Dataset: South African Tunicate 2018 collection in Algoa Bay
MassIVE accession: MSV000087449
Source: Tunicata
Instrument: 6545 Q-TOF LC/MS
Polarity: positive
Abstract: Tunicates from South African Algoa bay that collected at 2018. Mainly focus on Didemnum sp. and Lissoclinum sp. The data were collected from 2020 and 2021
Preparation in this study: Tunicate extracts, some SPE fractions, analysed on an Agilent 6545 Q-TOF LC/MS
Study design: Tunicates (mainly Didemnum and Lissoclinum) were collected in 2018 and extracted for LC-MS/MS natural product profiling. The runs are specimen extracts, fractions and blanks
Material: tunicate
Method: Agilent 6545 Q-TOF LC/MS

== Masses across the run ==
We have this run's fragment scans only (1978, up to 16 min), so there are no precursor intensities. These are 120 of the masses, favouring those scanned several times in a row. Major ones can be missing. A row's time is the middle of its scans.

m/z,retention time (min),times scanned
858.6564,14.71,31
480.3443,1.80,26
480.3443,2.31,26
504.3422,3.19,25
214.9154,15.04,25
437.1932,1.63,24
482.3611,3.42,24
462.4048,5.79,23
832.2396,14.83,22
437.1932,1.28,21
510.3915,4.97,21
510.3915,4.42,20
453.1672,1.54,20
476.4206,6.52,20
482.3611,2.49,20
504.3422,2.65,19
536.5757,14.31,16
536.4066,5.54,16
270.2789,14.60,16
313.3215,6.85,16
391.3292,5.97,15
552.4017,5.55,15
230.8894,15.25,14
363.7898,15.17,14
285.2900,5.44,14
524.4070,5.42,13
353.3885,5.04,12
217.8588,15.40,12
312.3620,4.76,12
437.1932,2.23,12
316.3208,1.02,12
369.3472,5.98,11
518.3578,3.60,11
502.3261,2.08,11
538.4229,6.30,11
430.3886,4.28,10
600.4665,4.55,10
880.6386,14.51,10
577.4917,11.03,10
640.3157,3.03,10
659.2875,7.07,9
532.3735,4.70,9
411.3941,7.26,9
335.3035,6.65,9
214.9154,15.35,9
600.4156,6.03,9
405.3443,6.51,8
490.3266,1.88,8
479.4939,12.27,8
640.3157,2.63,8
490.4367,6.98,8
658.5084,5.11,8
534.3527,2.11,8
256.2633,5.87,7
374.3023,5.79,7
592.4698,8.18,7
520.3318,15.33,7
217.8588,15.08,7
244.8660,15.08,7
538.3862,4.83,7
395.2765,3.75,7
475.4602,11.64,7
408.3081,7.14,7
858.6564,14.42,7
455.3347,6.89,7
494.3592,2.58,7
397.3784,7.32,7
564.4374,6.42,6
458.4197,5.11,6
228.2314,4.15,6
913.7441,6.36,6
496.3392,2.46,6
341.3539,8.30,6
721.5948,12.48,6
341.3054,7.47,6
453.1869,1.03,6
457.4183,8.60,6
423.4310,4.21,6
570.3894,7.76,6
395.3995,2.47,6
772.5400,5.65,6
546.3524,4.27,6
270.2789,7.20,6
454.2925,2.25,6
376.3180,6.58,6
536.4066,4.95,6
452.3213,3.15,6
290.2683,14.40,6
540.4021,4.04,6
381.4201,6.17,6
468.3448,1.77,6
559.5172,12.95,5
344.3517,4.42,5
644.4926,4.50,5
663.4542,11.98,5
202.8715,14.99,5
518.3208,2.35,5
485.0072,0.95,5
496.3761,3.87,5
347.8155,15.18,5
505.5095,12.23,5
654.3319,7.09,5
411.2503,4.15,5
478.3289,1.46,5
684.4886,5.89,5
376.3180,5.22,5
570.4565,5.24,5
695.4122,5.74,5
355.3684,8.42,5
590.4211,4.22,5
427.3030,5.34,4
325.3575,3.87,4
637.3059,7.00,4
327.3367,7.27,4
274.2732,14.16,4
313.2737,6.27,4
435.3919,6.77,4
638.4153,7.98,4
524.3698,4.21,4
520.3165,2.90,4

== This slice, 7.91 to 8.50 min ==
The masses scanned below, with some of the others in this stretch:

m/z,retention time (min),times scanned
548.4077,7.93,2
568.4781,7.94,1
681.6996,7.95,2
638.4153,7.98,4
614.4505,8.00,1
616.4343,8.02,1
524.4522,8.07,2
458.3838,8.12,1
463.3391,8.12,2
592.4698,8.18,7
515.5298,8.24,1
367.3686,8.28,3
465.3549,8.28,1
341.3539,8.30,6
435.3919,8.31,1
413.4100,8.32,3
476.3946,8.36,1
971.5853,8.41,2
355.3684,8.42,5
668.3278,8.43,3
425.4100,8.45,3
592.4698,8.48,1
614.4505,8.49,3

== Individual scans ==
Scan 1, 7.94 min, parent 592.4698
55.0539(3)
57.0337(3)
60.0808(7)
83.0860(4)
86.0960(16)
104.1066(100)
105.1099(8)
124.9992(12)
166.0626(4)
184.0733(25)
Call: Lipid LPC O-24:1 (C32H66NO6P, [M+H]+), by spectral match. The chain is known only by its carbons and double bonds.

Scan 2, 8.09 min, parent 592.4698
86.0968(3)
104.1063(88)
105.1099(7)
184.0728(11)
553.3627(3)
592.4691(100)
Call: [M+H]+ of C32H66NO6P. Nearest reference: LPC O-24:1; the fit is partial.

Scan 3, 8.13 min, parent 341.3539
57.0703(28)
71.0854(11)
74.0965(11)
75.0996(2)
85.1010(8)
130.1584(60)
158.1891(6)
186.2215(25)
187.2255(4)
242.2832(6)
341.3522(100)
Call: Assigned product ions: 186.2215 C12H28N+, 130.1584 C8H20N+, 71.0854 C5H11+, 57.0703 C4H9+. Ion formula probably C21H45N2O+. Confidence 0.75.

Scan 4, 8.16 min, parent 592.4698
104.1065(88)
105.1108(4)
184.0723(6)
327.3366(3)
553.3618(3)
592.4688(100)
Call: Assigned ions: 184.0723 C5H15NO4P+, 104.1065 C5H14NO+. Lipid LPC O-24:1 (C32H66NO6P, [M+H]+); chains and positions are not fixed. Confidence 0.92.

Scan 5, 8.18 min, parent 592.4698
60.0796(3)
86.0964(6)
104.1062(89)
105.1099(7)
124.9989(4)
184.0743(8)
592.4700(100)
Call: Fragments: 124.9989 C2H6O4P+, 104.1062 C5H14NO+, 86.0964 C5H12N+. Lipid LPC O-24:1 (C32H66NO6P, [M+H]+); chains and positions are not fixed. Confidence 0.93.

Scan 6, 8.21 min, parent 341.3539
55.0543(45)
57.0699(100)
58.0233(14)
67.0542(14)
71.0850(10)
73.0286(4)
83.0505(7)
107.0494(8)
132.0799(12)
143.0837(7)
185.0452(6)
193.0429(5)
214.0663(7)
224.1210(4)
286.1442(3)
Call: Likely formula C21H44N2O ([M+H]+, ion C21H45N2O+). This scan alone may not settle the call. Confidence 0.75.
Ranked candidates for C21H44N2O [M+H]+: 1-dodecyl-3-octylurea, CCCCCCCCCCCCNC(=O)NCCCCCCCC (0.39); not listed (0.61)

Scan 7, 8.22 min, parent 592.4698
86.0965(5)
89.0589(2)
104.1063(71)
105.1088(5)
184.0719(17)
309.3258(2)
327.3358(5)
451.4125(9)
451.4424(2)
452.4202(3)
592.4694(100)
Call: Lipid LPC O-24:1 (C32H66NO6P, [M+H]+); chains and positions are not fixed. Confidence 0.90.

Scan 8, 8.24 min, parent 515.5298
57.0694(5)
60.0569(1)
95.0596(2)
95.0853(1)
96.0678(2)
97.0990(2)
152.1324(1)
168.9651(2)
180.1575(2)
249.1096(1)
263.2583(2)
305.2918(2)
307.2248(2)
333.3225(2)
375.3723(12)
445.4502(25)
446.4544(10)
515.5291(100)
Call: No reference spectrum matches. Formula: undetermined. Fragments with one fitting formula: 95.0853 C7H11+, 95.0596 C5H7N2+, 57.0694 C4H9+.

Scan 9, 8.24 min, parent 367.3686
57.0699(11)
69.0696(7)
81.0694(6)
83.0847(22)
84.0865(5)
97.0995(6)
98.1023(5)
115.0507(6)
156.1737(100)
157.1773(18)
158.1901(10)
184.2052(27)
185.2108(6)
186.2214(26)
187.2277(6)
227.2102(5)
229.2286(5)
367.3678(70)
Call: Fragment formulas: 186.2214 C12H28N+, 184.2052 C12H26N+, 156.1737 C10H22N+, 83.0847 C6H11+. Likely formula C23H46N2O ([M+H]+, ion C23H47N2O+). Confidence 0.93.

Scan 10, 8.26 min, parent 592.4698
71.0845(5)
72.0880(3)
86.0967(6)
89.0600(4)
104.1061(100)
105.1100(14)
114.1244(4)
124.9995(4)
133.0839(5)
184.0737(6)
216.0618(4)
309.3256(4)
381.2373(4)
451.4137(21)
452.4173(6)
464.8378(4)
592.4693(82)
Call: Likely the lipid LPC O-24:1 (C32H66NO6P, [M+H]+). Confidence 0.86.

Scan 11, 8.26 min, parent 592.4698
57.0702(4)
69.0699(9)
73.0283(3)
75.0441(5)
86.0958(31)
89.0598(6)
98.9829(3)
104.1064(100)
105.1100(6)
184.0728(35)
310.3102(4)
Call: Lipid LPC O-24:1 (C32H66NO6P, [M+H]+); chains and positions are not fixed. Confidence 0.91.

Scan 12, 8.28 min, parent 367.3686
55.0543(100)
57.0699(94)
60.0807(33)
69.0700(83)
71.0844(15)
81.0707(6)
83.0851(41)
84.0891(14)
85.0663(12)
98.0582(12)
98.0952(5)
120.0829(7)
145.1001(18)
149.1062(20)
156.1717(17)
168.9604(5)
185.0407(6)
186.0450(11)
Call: Ion formula probably C23H47N2O+. Confidence 0.68.

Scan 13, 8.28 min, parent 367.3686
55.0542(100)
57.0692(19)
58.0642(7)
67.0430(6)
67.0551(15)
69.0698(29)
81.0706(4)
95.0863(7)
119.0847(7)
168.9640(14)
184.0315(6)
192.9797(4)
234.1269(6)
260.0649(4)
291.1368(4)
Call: Ion formula probably C23H47N2O+. Confidence 0.74.
Ranked candidates: [(E)-docos-12-enyl]urea, CCCCCCCCCC=CCCCCCCCCCCCNC(N)=O as [M+H]+ (0.15); [(Z)-docos-13-enyl]urea, CCCCCCCCC=CCCCCCCCCCCCCNC(N)=O as [M+H]+ (0.12); N-[3-(dimethylamino)propyl]octadec-9-enamide, CCCCCCCCC=CCCCCCCCC(=O)NCCCN(C)C as [M+H]+ (0.12); trimethyl-[2-[[(Z)-octadec-9-enoyl]amino]ethyl]azanium, CCCCCCCCC=CCCCCCCCC(=O)NCC[N+](C)(C)C as [M]+ (0.05); not listed (0.56)

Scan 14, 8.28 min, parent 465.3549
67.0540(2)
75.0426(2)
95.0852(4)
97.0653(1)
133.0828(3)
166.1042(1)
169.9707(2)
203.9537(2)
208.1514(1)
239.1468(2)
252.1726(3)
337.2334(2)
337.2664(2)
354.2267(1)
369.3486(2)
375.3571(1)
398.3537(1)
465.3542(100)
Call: Ion formula probably C26H50NaO5+.

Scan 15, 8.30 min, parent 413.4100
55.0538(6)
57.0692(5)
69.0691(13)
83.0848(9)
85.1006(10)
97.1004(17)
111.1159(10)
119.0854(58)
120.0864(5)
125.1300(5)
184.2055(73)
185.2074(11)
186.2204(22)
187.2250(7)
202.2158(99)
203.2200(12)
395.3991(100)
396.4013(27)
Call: Likely formula C25H52N2O2 ([M+H]+, ion C25H53N2O2+). Confidence 0.87.

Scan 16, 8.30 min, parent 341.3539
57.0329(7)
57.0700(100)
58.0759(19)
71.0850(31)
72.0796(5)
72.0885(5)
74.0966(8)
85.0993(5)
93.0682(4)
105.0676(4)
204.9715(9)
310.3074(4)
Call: Likely formula C21H44N2O ([M+H]+, ion C21H45N2O+). Confidence 0.91. Class: Organic carbonic acids and derivatives. This scan alone may not settle the call.
Ranked candidates for C21H44N2O [M+H]+: 1-dodecyl-3-octylurea, CCCCCCCCCCCCNC(=O)NCCCCCCCC (0.49); not listed (0.51)

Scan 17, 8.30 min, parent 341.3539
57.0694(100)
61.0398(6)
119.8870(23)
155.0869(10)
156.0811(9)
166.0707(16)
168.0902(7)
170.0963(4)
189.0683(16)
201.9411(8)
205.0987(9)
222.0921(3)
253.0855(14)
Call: Likely formula C21H44N2O ([M+H]+, ion C21H45N2O+). Confidence 0.90. Class: Organic carbonic acids and derivatives. This scan alone may not settle the call.
Ranked candidates for C21H44N2O [M+H]+: 1-dodecyl-3-octylurea, CCCCCCCCCCCCNC(=O)NCCCCCCCC (0.44); not listed (0.56)

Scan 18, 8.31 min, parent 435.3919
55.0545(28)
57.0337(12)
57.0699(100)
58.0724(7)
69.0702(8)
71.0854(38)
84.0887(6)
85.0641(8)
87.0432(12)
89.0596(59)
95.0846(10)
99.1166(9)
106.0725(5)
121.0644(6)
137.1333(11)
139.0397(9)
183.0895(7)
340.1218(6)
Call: Comes out with scan 15, and the two masses fit one molecule, C25H52N2O2, as [M+H]+ there and [M+Na]+ here. That would make the ion C25H52N2NaO2+.

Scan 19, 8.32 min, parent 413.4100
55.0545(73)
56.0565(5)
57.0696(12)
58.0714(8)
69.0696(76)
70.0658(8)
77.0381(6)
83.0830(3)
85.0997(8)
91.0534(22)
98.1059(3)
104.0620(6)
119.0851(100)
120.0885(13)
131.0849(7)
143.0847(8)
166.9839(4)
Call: Likely formula C25H52N2O2 ([M+H]+, ion C25H53N2O2+). This scan alone may not settle the call. Confidence 0.82.

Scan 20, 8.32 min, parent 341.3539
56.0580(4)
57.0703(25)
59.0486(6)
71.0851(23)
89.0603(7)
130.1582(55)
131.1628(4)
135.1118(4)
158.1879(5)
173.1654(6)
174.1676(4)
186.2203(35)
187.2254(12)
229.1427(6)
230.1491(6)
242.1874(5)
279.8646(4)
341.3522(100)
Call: Likely formula C21H44N2O ([M+H]+, ion C21H45N2O+). This scan alone may not settle the call. Confidence 0.74.
Ranked candidates for C21H44N2O [M+H]+: N-[3-(dimethylamino)propyl]hexadecanamide, CCCCCCCCCCCCCCCC(=O)NCCCN(C)C (0.26); not listed (0.74)

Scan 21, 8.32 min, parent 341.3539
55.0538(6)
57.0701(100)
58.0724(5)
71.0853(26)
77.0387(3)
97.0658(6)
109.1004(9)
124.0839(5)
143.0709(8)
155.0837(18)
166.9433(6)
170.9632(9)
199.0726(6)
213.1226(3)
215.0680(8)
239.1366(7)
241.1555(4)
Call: Likely formula C21H44N2O ([M+H]+, ion C21H45N2O+). Confidence 0.90. Class: Organic carbonic acids and derivatives. This scan alone may not settle the call.
Ranked candidates for C21H44N2O [M+H]+: 1-dodecyl-3-octylurea, CCCCCCCCCCCCNC(=O)NCCCCCCCC (0.44); not listed (0.56)

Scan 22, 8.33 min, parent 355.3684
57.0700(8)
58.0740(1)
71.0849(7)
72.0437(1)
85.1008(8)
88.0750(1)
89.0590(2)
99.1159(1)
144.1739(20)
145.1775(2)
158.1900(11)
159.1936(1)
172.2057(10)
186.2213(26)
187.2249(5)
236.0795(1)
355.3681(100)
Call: Likely formula C22H46N2O ([M+H]+, ion C22H47N2O+). Confidence 1.00. Class: Organic carbonic acids and derivatives.
Ranked candidates for C22H46N2O [M+H]+: 1-dodecyl-3-nonylurea, CCCCCCCCCCCCNC(=O)NCCCCCCCCC (0.47); not listed (0.53)

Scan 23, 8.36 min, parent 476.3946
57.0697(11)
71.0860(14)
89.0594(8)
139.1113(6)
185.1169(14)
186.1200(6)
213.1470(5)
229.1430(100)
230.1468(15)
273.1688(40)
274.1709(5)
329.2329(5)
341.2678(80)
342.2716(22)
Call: Likely formula C26H50O6 ([M+NH4]+, ion C26H54NO6+). Much of the strong signal is not assigned to this ion.

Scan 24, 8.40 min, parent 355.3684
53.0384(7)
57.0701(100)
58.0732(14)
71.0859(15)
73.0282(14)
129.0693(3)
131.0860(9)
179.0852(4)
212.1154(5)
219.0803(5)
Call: Likely formula C22H46N2O ([M+H]+, ion C22H47N2O+). Confidence 0.90.

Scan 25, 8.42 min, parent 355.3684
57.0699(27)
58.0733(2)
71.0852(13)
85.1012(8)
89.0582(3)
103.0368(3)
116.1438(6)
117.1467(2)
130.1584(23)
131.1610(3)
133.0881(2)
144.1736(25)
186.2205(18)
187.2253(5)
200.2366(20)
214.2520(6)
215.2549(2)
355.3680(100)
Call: Likely formula C22H46N2O ([M+H]+, ion C22H47N2O+). Confidence 0.97.

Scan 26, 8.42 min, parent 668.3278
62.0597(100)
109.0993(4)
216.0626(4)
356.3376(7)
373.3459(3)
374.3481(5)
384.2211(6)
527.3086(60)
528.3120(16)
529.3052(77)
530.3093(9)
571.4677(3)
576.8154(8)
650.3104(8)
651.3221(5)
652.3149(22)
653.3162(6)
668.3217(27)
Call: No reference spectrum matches. Formula candidates: C33H50NO13+ 0.43. Losses from the precursor: C2H8NO4P to 527.3086. Fragments with one fitting formula: 62.0597 C2H8NO+.

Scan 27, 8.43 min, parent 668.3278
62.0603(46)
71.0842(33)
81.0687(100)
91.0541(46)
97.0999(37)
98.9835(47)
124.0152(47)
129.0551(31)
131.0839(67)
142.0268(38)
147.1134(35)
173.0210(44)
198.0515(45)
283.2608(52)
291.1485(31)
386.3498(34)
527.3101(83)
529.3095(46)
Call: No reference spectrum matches. Formula: undetermined. Fragments with one fitting formula: 91.0541 C7H7+, 62.0603 C2H8NO+.

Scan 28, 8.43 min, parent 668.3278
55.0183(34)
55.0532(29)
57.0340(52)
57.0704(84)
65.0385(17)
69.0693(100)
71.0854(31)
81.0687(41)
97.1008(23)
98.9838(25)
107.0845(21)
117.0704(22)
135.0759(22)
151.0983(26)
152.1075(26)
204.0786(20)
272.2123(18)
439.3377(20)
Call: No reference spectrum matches. Formula: undetermined. Fragments with one fitting formula: 81.0687 C6H9+, 69.0693 C5H9+, 57.0704 C4H9+, 57.0340 C3H5O+, 55.0183 C3H3O+.

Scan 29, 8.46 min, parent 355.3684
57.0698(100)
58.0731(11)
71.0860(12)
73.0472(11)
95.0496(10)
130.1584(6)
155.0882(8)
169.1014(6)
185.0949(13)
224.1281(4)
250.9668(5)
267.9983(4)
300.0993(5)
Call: Likely formula C22H46N2O ([M+H]+, ion C22H47N2O+). This scan alone may not settle the call. Confidence 0.91.

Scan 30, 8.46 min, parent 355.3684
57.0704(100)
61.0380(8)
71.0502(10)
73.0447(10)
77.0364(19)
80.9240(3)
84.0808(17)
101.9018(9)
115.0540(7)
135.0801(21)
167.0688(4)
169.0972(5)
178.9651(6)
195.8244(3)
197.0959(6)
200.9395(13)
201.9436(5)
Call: Likely formula C22H46N2O ([M+H]+, ion C22H47N2O+). This scan alone may not settle the call. Confidence 0.91.

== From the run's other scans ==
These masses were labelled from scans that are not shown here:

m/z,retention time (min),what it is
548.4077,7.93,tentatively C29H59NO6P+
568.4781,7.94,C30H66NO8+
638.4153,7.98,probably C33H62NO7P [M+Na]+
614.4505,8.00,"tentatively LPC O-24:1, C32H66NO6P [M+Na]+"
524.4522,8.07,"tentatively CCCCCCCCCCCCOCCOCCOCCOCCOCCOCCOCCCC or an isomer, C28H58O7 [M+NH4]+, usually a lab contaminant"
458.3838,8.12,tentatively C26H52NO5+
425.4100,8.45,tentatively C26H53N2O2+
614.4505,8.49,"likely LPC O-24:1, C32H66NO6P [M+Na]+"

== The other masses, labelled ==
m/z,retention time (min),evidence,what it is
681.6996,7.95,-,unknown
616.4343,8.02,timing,probably [M+H]+ of the molecule that gives 638.4153 (C33H62NO7P)
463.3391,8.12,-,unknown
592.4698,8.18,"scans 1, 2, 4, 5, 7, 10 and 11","putatively LPC O-24:1, C32H66NO6P [M+H]+"
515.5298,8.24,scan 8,unknown
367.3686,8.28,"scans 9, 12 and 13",probably C23H46N2O [M+H]+
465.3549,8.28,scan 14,tentatively C26H50NaO5+
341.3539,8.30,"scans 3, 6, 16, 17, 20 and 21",probably C21H44N2O [M+H]+
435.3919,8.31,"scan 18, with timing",probably [M+Na]+ of the molecule that gives 413.4100 (C25H52N2O2)
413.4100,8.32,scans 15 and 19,probably C25H52N2O2 [M+H]+
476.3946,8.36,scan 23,probably C26H50O6 [M+NH4]+ (the spectrum may be mixed)
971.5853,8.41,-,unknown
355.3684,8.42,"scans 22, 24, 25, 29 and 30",probably C22H46N2O [M+H]+
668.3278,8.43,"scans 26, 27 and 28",unknown
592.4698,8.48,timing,probably [M+H]+ of the molecule that gives 614.4505 (likely LPC O-24:1)

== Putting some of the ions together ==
- At 7.98 min, 2 masses probably come from one molecule, C33H62NO7P: 638.4153 [M+Na]+ and 616.4343 [M+H]+.
- At 8.32 min, 2 masses probably come from one molecule, C25H52N2O2: 413.4100 [M+H]+ and 435.3919 [M+Na]+.
- At 8.49 min, 2 masses probably come from one molecule, likely LPC O-24:1 (C32H66NO6P): 614.4505 [M+Na]+ and 592.4698 [M+H]+.